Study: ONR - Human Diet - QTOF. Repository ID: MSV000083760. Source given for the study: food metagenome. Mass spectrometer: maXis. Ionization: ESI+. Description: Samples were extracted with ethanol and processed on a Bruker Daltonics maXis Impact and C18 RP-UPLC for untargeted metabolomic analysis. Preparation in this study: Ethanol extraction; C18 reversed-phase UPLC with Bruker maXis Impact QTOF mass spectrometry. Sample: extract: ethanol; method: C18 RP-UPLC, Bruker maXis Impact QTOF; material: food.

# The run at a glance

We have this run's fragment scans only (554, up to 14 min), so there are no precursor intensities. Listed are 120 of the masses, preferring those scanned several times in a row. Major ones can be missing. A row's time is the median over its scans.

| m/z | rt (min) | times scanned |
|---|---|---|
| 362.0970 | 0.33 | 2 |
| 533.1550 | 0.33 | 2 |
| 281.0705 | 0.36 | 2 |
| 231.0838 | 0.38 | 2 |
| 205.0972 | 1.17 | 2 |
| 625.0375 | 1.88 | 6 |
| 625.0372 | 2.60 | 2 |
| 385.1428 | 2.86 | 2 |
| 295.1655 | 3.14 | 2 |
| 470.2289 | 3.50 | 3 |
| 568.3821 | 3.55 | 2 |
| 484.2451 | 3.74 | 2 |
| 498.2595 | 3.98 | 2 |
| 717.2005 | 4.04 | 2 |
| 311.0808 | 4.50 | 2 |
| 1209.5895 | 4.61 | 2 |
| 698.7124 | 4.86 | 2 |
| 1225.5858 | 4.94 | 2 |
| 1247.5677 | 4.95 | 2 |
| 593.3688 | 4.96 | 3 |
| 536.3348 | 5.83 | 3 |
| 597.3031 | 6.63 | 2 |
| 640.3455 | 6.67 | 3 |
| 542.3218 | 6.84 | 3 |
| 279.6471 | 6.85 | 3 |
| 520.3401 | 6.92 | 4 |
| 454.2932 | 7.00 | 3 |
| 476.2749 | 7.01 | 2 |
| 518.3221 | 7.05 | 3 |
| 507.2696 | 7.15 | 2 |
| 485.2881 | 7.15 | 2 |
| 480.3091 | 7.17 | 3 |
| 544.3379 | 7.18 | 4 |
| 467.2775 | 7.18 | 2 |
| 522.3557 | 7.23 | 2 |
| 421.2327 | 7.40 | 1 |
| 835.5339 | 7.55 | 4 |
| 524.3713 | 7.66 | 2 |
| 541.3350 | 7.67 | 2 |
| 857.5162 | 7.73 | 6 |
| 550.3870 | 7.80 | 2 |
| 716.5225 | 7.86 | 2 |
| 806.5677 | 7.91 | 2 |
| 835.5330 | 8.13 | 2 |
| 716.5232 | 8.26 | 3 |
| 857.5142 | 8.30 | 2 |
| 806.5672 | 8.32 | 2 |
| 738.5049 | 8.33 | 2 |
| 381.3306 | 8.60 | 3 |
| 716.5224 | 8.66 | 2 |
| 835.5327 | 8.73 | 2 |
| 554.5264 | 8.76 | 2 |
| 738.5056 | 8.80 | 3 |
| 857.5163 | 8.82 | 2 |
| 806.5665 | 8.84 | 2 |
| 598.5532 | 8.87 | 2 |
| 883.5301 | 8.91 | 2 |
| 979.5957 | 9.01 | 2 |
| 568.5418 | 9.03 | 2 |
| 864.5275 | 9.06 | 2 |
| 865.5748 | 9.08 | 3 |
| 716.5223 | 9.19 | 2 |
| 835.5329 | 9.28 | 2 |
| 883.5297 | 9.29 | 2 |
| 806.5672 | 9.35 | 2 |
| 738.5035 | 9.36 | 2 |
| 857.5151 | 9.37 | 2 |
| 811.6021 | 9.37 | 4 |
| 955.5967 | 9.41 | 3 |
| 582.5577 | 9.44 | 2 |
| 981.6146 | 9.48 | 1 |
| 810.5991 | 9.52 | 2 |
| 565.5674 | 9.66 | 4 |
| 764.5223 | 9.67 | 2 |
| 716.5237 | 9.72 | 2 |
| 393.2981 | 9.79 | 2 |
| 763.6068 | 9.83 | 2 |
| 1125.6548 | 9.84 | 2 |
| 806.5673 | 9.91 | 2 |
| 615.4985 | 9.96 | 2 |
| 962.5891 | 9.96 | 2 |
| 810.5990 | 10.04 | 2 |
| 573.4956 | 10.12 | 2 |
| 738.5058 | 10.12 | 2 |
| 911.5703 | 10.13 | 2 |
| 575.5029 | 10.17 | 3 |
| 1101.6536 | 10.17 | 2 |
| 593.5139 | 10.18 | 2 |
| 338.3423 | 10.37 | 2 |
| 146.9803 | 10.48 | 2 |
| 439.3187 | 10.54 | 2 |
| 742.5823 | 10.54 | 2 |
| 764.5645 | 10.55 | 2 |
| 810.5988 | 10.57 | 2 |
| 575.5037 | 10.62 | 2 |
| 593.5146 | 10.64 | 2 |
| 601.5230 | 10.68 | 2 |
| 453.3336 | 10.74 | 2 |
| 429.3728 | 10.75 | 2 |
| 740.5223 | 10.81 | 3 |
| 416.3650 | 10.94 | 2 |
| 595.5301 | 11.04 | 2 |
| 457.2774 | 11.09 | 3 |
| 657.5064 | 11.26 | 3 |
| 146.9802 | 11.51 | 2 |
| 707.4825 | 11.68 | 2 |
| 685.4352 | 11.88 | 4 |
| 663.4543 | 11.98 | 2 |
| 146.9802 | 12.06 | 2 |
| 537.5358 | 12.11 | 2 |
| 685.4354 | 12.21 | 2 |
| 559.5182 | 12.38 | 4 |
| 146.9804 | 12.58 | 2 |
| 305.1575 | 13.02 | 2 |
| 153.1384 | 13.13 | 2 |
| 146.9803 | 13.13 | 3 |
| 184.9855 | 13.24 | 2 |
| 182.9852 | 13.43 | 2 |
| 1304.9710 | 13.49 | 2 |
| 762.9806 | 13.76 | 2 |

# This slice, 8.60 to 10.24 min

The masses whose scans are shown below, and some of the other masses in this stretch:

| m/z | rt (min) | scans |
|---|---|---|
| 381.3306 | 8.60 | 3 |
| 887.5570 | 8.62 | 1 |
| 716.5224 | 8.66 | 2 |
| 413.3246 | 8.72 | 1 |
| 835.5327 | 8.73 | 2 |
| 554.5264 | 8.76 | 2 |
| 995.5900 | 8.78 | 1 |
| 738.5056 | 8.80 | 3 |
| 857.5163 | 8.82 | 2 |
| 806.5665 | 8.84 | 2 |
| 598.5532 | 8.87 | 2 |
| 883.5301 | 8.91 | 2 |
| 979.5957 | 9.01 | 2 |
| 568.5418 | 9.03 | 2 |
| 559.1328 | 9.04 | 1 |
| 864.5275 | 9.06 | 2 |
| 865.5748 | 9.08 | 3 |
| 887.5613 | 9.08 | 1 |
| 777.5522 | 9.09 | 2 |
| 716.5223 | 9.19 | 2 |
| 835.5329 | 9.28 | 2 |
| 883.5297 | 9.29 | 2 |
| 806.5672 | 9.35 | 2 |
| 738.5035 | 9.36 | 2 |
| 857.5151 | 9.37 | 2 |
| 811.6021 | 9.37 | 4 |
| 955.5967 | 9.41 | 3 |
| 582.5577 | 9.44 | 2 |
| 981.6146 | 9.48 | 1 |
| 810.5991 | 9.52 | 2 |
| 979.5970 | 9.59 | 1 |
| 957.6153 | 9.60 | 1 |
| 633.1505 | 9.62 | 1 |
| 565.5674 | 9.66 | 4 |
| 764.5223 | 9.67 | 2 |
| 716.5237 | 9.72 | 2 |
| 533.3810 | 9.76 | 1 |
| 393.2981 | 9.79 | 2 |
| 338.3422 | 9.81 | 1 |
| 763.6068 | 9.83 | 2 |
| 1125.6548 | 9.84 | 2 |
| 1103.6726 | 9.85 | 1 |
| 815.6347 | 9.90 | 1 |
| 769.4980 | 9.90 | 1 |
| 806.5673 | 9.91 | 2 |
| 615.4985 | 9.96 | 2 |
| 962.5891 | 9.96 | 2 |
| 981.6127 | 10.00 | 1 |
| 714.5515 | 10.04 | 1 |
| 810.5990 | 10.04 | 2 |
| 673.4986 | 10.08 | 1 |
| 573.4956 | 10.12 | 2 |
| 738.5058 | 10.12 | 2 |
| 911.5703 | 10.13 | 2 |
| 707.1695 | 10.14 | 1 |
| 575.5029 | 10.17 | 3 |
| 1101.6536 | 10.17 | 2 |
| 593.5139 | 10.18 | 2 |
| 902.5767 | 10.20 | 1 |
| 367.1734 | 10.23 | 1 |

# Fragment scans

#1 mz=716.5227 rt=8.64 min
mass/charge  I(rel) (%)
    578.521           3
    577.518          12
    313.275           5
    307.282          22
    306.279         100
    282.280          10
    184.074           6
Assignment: [M+H]+ of C39H74NO8P; a weak lead is LNAPE 16:0/N-18:2, CCCCCC=CCC=CCCCCCCCC(=O)NCCOP(=O)(O)OCC(O)COC(=O)CCCCCCCCCCCCCCC or something close to it. (p = 0.69). Class: Glycerophospholipids.
Peaks: 184.074 = C5H15NO4P+; 282.280 = C18H36NO+; 306.279 = C20H36NO+; 577.518 = C37H69O4+ (C2H6NO4P lost)

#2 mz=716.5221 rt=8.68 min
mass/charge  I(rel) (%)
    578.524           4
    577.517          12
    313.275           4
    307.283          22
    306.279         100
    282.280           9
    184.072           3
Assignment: [M+H]+ of C39H74NO8P; a weak lead is LNAPE 16:0/N-18:2, CCCCCC=CCC=CCCCCCCCC(=O)NCCOP(=O)(O)OCC(O)COC(=O)CCCCCCCCCCCCCCC or something close to it. (p = 0.69). Class: Glycerophospholipids.
Peaks: 282.280 = C18H36NO+; 306.279 = C20H36NO+; 313.275 = C19H37O3+; 577.517 = C37H69O4+ (C2H6NO4P lost)

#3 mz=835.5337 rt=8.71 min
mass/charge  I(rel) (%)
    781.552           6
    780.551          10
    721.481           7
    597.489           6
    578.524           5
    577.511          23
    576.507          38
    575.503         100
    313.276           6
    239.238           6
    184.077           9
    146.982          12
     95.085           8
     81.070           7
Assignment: A weak lead: PI 34:2, C43H79O13P, [M+H]+. A better scan would help confirm this. (p = 0.67).
Peaks: 81.070 = C6H9+; 95.085 = C7H11+; 575.503 = C37H67O4+; 721.481 = C41H70O8P+

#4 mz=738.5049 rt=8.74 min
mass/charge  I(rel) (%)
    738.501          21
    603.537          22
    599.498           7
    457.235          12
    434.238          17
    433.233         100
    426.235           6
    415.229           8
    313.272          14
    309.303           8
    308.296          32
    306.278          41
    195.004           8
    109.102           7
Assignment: Likely LNAPE 16:0/N-18:2, CCCCCC=CCC=CCCCCCCCC(=O)NCCOP(=O)(O)OCC(O)COC(=O)CCCCCCCCCCCCCCC or a close isomer (C39H74NO8P, [M+Na]+). (p = 0.78). Class: Glycerophospholipids.
Peaks: 195.004 = C3H9NaO6P+; 306.278 = C20H36NO+; 313.272 = C19H37O3+; 433.233 = C19H39NaO7P+; 457.235 = C23H38O7P+; 738.501 = precursor

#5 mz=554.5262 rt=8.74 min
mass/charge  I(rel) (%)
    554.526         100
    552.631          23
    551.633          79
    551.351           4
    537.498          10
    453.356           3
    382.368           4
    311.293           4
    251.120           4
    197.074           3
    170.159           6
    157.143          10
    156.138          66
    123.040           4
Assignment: Neutral losses: NH3 to 537.498. By mass alone: 156.138 C9H18NO+. No formula scored well. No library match.

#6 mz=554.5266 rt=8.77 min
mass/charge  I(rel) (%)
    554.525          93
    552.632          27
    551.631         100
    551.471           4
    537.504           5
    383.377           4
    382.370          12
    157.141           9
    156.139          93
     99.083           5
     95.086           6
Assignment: By mass alone: 156.139 C9H18NO+, 95.086 C7H11+. No formula scored well. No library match.

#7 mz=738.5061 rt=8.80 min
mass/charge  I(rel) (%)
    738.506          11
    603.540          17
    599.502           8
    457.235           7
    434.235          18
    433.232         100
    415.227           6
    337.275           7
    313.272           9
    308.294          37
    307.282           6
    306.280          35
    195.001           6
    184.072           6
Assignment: Likely LNAPE 16:0/N-18:2, CCCCCC=CCC=CCCCCCCCC(=O)NCCOP(=O)(O)OCC(O)COC(=O)CCCCCCCCCCCCCCC or a close isomer (C39H74NO8P, [M+Na]+). (p = 0.78). Class: Glycerophospholipids.
Peaks: 306.280 = C20H36NO+; 308.294 = C20H38NO+; 337.275 = C21H37O3+; 433.232 = C19H39NaO7P+; 457.235 = C23H38O7P+; 599.502 = C37H68NaO4+ (C2H6NO4P lost); 738.506 = precursor

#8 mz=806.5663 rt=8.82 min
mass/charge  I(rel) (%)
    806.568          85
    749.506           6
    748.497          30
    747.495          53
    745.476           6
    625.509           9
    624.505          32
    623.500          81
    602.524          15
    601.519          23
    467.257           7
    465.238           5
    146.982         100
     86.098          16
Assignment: Tentative composition C44H82NNaO8P+. (p = 0.74). Class: Glycerophospholipids.
Peaks: 146.982 = C2H5NaO4P+; 465.238 = C23H39NaO6P+; 467.257 = C25H40O6P+; 601.519 = C39H69O4+; 747.495 = C41H73NaO8P+ (C3H9N lost); 749.506 = C41H75NaO8P+ (C3H7N lost); 806.568 = precursor

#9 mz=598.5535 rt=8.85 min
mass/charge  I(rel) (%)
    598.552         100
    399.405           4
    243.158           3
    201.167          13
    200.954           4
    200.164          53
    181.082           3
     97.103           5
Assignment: Ranked ion formulas (unconfirmed): C40H72NO2+ 0.14. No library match.

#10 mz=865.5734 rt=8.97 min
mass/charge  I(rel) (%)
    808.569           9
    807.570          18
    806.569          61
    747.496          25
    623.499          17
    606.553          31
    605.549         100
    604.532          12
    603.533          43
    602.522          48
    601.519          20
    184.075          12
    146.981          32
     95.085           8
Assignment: By mass alone: 95.085 C7H11+. No formula scored well. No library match.

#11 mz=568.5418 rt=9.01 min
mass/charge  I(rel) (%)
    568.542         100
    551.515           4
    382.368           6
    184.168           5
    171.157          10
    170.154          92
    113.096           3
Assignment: Ranked ion formulas (unconfirmed): C34H70N3O3+ 0.62. The first would be C34H69N3O3 as [M+H]+. Assuming C34H70N3O3+: assigned product ions: 551.515 C34H67N2O3+, 382.368 C24H48NO2+, 170.154 C10H20NO+. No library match.

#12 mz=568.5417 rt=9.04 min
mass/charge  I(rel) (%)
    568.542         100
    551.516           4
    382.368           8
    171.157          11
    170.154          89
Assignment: Ranked ion formulas (unconfirmed): C34H70N3O3+ 0.90. The first would be C34H69N3O3 as [M+H]+. Assuming C34H70N3O3+: fragments: 551.516 C34H67N2O3+, 382.368 C24H48NO2+, 170.154 C10H20NO+. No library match.

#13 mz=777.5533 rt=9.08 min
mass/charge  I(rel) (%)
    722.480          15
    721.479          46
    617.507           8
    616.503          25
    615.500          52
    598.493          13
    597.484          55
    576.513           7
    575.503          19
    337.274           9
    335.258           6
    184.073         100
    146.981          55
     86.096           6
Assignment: Neutral losses: C6H10O5 to 615.500. By mass alone: 86.096 C5H12N+. No formula scored well. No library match.

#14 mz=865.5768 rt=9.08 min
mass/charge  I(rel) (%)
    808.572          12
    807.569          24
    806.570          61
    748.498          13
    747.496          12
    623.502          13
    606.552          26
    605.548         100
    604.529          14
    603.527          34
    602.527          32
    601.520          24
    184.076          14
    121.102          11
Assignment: Ion C45H86O13P+, likely [M+H]+ of C45H85O13P; structure open. A better scan would help confirm this. (p = 0.76).
Peaks: 121.102 = C9H13+; 601.520 = C39H69O4+; 602.527 = C39H70O4+•; 605.548 = C39H73O4+; 623.502 = C34H72O7P+; 747.496 = C43H72O8P+

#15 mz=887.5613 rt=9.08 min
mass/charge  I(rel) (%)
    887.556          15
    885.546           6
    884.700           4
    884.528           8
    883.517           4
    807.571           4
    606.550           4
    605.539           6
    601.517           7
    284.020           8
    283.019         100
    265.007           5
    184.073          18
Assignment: Ion C45H85NaO13P+, likely [M+Na]+ of C45H85O13P; structure open. (p = 0.93). Class: Glycerophospholipids.
Peaks: 283.019 = C6H13NaO9P+; 887.556 = precursor

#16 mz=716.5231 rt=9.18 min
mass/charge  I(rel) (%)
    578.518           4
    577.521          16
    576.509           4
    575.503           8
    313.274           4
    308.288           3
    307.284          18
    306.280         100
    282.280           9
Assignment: [M+H]+ of C39H74NO8P; a weak lead is LNAPE 16:0/N-18:2, CCCCCC=CCC=CCCCCCCCC(=O)NCCOP(=O)(O)OCC(O)COC(=O)CCCCCCCCCCCCCCC or something close to it. (p = 0.68). Class: Glycerophospholipids.
Peaks: 306.280 = C20H36NO+; 575.503 = C37H67O4+ (C2H8NO4P lost); 577.521 = C37H69O4+ (C2H6NO4P lost)

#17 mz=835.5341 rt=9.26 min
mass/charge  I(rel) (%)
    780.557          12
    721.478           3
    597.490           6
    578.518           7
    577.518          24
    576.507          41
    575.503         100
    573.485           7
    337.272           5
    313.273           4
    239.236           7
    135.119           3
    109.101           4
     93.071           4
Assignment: A weak lead: PI 34:2, C43H79O13P, [M+H]+. (p = 0.62).
Peaks: 239.236 = C16H31O+; 313.273 = C19H37O3+; 573.485 = C37H65O4+; 575.503 = C37H67O4+; 577.518 = C37H69O4+

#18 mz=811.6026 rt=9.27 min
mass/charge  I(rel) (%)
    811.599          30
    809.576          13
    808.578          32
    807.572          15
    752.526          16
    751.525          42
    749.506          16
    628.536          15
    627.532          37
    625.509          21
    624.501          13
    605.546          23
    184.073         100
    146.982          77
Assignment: Tentative composition C46H85NO8P+. What was isolated is the M+1 isotope of that ion.

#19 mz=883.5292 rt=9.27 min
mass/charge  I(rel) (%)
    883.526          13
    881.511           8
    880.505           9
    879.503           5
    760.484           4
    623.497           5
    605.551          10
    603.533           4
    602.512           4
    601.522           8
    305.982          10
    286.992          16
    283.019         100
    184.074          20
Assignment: Ion C45H81NaO13P+, likely [M+Na]+ of C45H81O13P; structure open. (p = 0.89). Class: Glycerophospholipids.
Peaks: 283.019 = C6H13NaO9P+; 286.992 = C8H9NaO8P+; 605.551 = C39H73O4+; 883.526 = precursor

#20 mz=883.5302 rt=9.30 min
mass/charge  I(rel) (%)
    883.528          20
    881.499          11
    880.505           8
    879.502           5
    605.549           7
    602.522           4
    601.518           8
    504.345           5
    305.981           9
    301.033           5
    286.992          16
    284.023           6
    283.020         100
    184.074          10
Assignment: Ion C45H81NaO13P+, likely [M+Na]+ of C45H81O13P; structure open. (p = 0.90). Class: Glycerophospholipids.
Peaks: 286.992 = C8H9NaO8P+; 301.033 = C15H9O7+; 883.528 = precursor

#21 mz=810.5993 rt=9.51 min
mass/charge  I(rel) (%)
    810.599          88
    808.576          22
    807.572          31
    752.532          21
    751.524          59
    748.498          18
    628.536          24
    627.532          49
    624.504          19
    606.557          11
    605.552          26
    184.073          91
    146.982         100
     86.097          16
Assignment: The ion is C44H86NNaO8P+. (p = 0.95). Class: Glycerophospholipids.
Peaks: 86.097 = C5H12N+; 146.982 = C2H5NaO4P+; 627.532 = C39H72NaO4+ (C5H14NO4P lost); 751.524 = C41H77NaO8P+ (C3H9N lost); 810.599 = precursor

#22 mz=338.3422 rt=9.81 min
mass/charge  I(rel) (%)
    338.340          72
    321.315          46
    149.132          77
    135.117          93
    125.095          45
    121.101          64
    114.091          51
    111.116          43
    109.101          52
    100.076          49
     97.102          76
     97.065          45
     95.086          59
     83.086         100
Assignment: Ion C22H44NO+, likely [M+H]+ of C22H43NO; structure open. (p = 0.97).
Peaks: 83.086 = C6H11+; 95.086 = C7H11+; 97.065 = C6H9O+; 97.102 = C7H13+; 100.076 = C5H10NO+; 109.101 = C8H13+; 111.116 = C8H15+; 114.091 = C6H12NO+; 121.101 = C9H13+; 125.095 = C8H13O+; 135.117 = C10H15+; 149.132 = C11H17+; 321.315 = C22H41O+ (NH3 lost); 338.340 = precursor

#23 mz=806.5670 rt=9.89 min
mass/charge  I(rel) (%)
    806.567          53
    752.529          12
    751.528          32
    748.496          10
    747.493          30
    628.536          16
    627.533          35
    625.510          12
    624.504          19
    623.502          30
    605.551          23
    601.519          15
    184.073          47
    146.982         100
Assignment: Tentative composition C46H81NO8P+. (p = 0.78). Class: Glycerophospholipids.
Peaks: 184.073 = C5H15NO4P+; 601.519 = C39H69O4+; 605.551 = C39H73O4+; 627.533 = C41H71O4+ (C5H10NO4P lost); 747.493 = C43H72O8P+ (C3H9N lost); 751.528 = C43H76O8P+ (C3H5N lost); 806.567 = precursor

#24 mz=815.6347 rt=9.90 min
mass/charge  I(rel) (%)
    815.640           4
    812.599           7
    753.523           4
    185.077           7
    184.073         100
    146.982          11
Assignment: The ion is C46H89NO8P+. (p = 0.91) Class: Glycerophospholipids. What was isolated is the M+1 isotope of that ion.

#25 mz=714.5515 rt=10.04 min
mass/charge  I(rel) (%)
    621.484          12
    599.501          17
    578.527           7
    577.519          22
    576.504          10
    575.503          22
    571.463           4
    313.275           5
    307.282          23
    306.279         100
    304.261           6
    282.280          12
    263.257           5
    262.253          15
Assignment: Tentative composition C40H76NO9+. (p = 0.66).
Peaks: 262.253 = C18H32N+; 306.279 = C20H36NO+; 575.503 = C37H67O4+ (C3H9NO5 lost); 577.519 = C37H69O4+ (C3H7NO5 lost); 599.501 = C39H67O4+

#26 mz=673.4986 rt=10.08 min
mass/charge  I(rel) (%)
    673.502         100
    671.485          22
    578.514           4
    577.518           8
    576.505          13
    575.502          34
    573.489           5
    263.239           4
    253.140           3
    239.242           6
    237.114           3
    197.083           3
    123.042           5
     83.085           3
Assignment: Tentative composition C39H70NaO7+. A better scan would help confirm this.

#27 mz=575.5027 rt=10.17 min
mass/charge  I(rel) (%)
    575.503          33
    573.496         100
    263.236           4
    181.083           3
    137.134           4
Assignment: The ion is C37H67O4+. A better scan would help confirm this. Some main peaks are unassigned, so the spectrum may be mixed.

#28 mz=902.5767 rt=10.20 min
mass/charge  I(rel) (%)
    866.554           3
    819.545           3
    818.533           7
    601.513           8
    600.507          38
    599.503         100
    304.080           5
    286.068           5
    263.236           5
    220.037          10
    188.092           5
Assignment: Ion C47H85NO13P+, likely [M+H]+ of C47H84NO13P; structure open. (p = 0.97). Class: Glycerophospholipids.
Peaks: 188.092 = C8H14NO4+; 220.037 = C7H11NO5P+; 263.236 = C18H31O+; 286.068 = C8H17NO8P+; 304.080 = C8H19NO9P+; 599.503 = C39H67O4+; 818.533 = C46H77NO9P+
Chance of each structure for C47H84NO13P [M+H]+: CCCCCC=CCC=CCCCCCCCC(=O)OCC(COP(=O)(O)OCCNCC1(O)OCC(O)C(O)C1O)OC(=O)CCCCCCCC=CCC=CCCCCC (in silico), p=0.22; other, p=0.78

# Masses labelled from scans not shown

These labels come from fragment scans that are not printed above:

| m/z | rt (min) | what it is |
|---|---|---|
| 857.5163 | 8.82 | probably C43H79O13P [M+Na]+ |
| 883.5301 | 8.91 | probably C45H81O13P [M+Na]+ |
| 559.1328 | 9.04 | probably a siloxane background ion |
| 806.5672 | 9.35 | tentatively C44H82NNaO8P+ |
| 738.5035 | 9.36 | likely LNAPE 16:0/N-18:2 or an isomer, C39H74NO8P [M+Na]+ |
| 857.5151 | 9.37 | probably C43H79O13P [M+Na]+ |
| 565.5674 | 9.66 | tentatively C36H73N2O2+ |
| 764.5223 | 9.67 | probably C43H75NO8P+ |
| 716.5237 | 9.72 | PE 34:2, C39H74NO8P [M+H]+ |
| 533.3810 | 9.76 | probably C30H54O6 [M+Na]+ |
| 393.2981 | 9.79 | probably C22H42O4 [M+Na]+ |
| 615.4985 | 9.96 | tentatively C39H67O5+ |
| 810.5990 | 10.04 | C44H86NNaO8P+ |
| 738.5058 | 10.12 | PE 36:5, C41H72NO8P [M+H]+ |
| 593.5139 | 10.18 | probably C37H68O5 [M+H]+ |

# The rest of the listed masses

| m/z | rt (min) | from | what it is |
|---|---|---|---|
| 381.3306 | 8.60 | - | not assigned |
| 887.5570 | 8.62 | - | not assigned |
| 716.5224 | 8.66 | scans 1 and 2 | tentatively LNAPE 16:0/N-18:2 or an isomer, C39H74NO8P [M+H]+ |
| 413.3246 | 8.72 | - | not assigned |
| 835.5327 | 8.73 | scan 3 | tentatively PI 34:2, C43H79O13P [M+H]+ |
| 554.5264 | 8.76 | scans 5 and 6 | not assigned |
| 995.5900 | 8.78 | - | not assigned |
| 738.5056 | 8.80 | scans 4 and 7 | likely LNAPE 16:0/N-18:2 or an isomer, C39H74NO8P [M+Na]+ |
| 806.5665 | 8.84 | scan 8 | tentatively C44H82NNaO8P+ |
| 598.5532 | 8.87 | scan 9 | not assigned |
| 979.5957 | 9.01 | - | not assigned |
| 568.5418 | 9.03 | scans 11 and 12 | not assigned |
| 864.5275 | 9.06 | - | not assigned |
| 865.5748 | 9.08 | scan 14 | probably C45H85O13P [M+H]+ |
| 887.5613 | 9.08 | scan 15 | probably C45H85O13P [M+Na]+ |
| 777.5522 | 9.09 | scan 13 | not assigned |
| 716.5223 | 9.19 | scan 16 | tentatively LNAPE 16:0/N-18:2 or an isomer, C39H74NO8P [M+H]+ |
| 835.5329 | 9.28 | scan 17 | tentatively PI 34:2, C43H79O13P [M+H]+ |
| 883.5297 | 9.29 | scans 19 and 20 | probably C45H81O13P [M+Na]+ |
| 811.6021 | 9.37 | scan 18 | perhaps an isotope peak of C46H85NO8P+ |
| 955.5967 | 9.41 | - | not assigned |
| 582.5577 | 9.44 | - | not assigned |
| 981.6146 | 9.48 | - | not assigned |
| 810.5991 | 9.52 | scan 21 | C44H86NNaO8P+ |
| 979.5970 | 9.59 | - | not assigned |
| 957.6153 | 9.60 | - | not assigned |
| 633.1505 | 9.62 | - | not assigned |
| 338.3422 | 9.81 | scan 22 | probably C22H43NO [M+H]+ |
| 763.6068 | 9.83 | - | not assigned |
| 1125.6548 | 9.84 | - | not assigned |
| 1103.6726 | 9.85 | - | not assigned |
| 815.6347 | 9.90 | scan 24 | perhaps an isotope peak of C46H89NO8P+ |
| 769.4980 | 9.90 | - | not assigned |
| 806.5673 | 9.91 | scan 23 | tentatively C46H81NO8P+ |
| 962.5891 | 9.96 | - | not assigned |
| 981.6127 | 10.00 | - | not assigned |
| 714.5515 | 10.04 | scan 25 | tentatively C40H76NO9+ |
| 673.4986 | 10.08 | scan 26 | tentatively C39H70NaO7+ |
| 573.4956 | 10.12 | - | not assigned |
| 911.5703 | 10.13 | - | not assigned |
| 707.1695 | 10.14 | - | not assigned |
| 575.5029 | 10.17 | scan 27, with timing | probably [M+H-H2O]+ of the molecule that gives 593.5139 (C37H68O5) |
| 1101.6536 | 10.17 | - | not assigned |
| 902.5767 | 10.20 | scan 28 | probably C47H84NO13P [M+H]+ |
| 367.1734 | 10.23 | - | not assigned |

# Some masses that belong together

- At 10.18 min, 2 masses probably come from one molecule, C37H68O5: 593.5139 [M+H]+ and 575.5029 [M+H-H2O]+.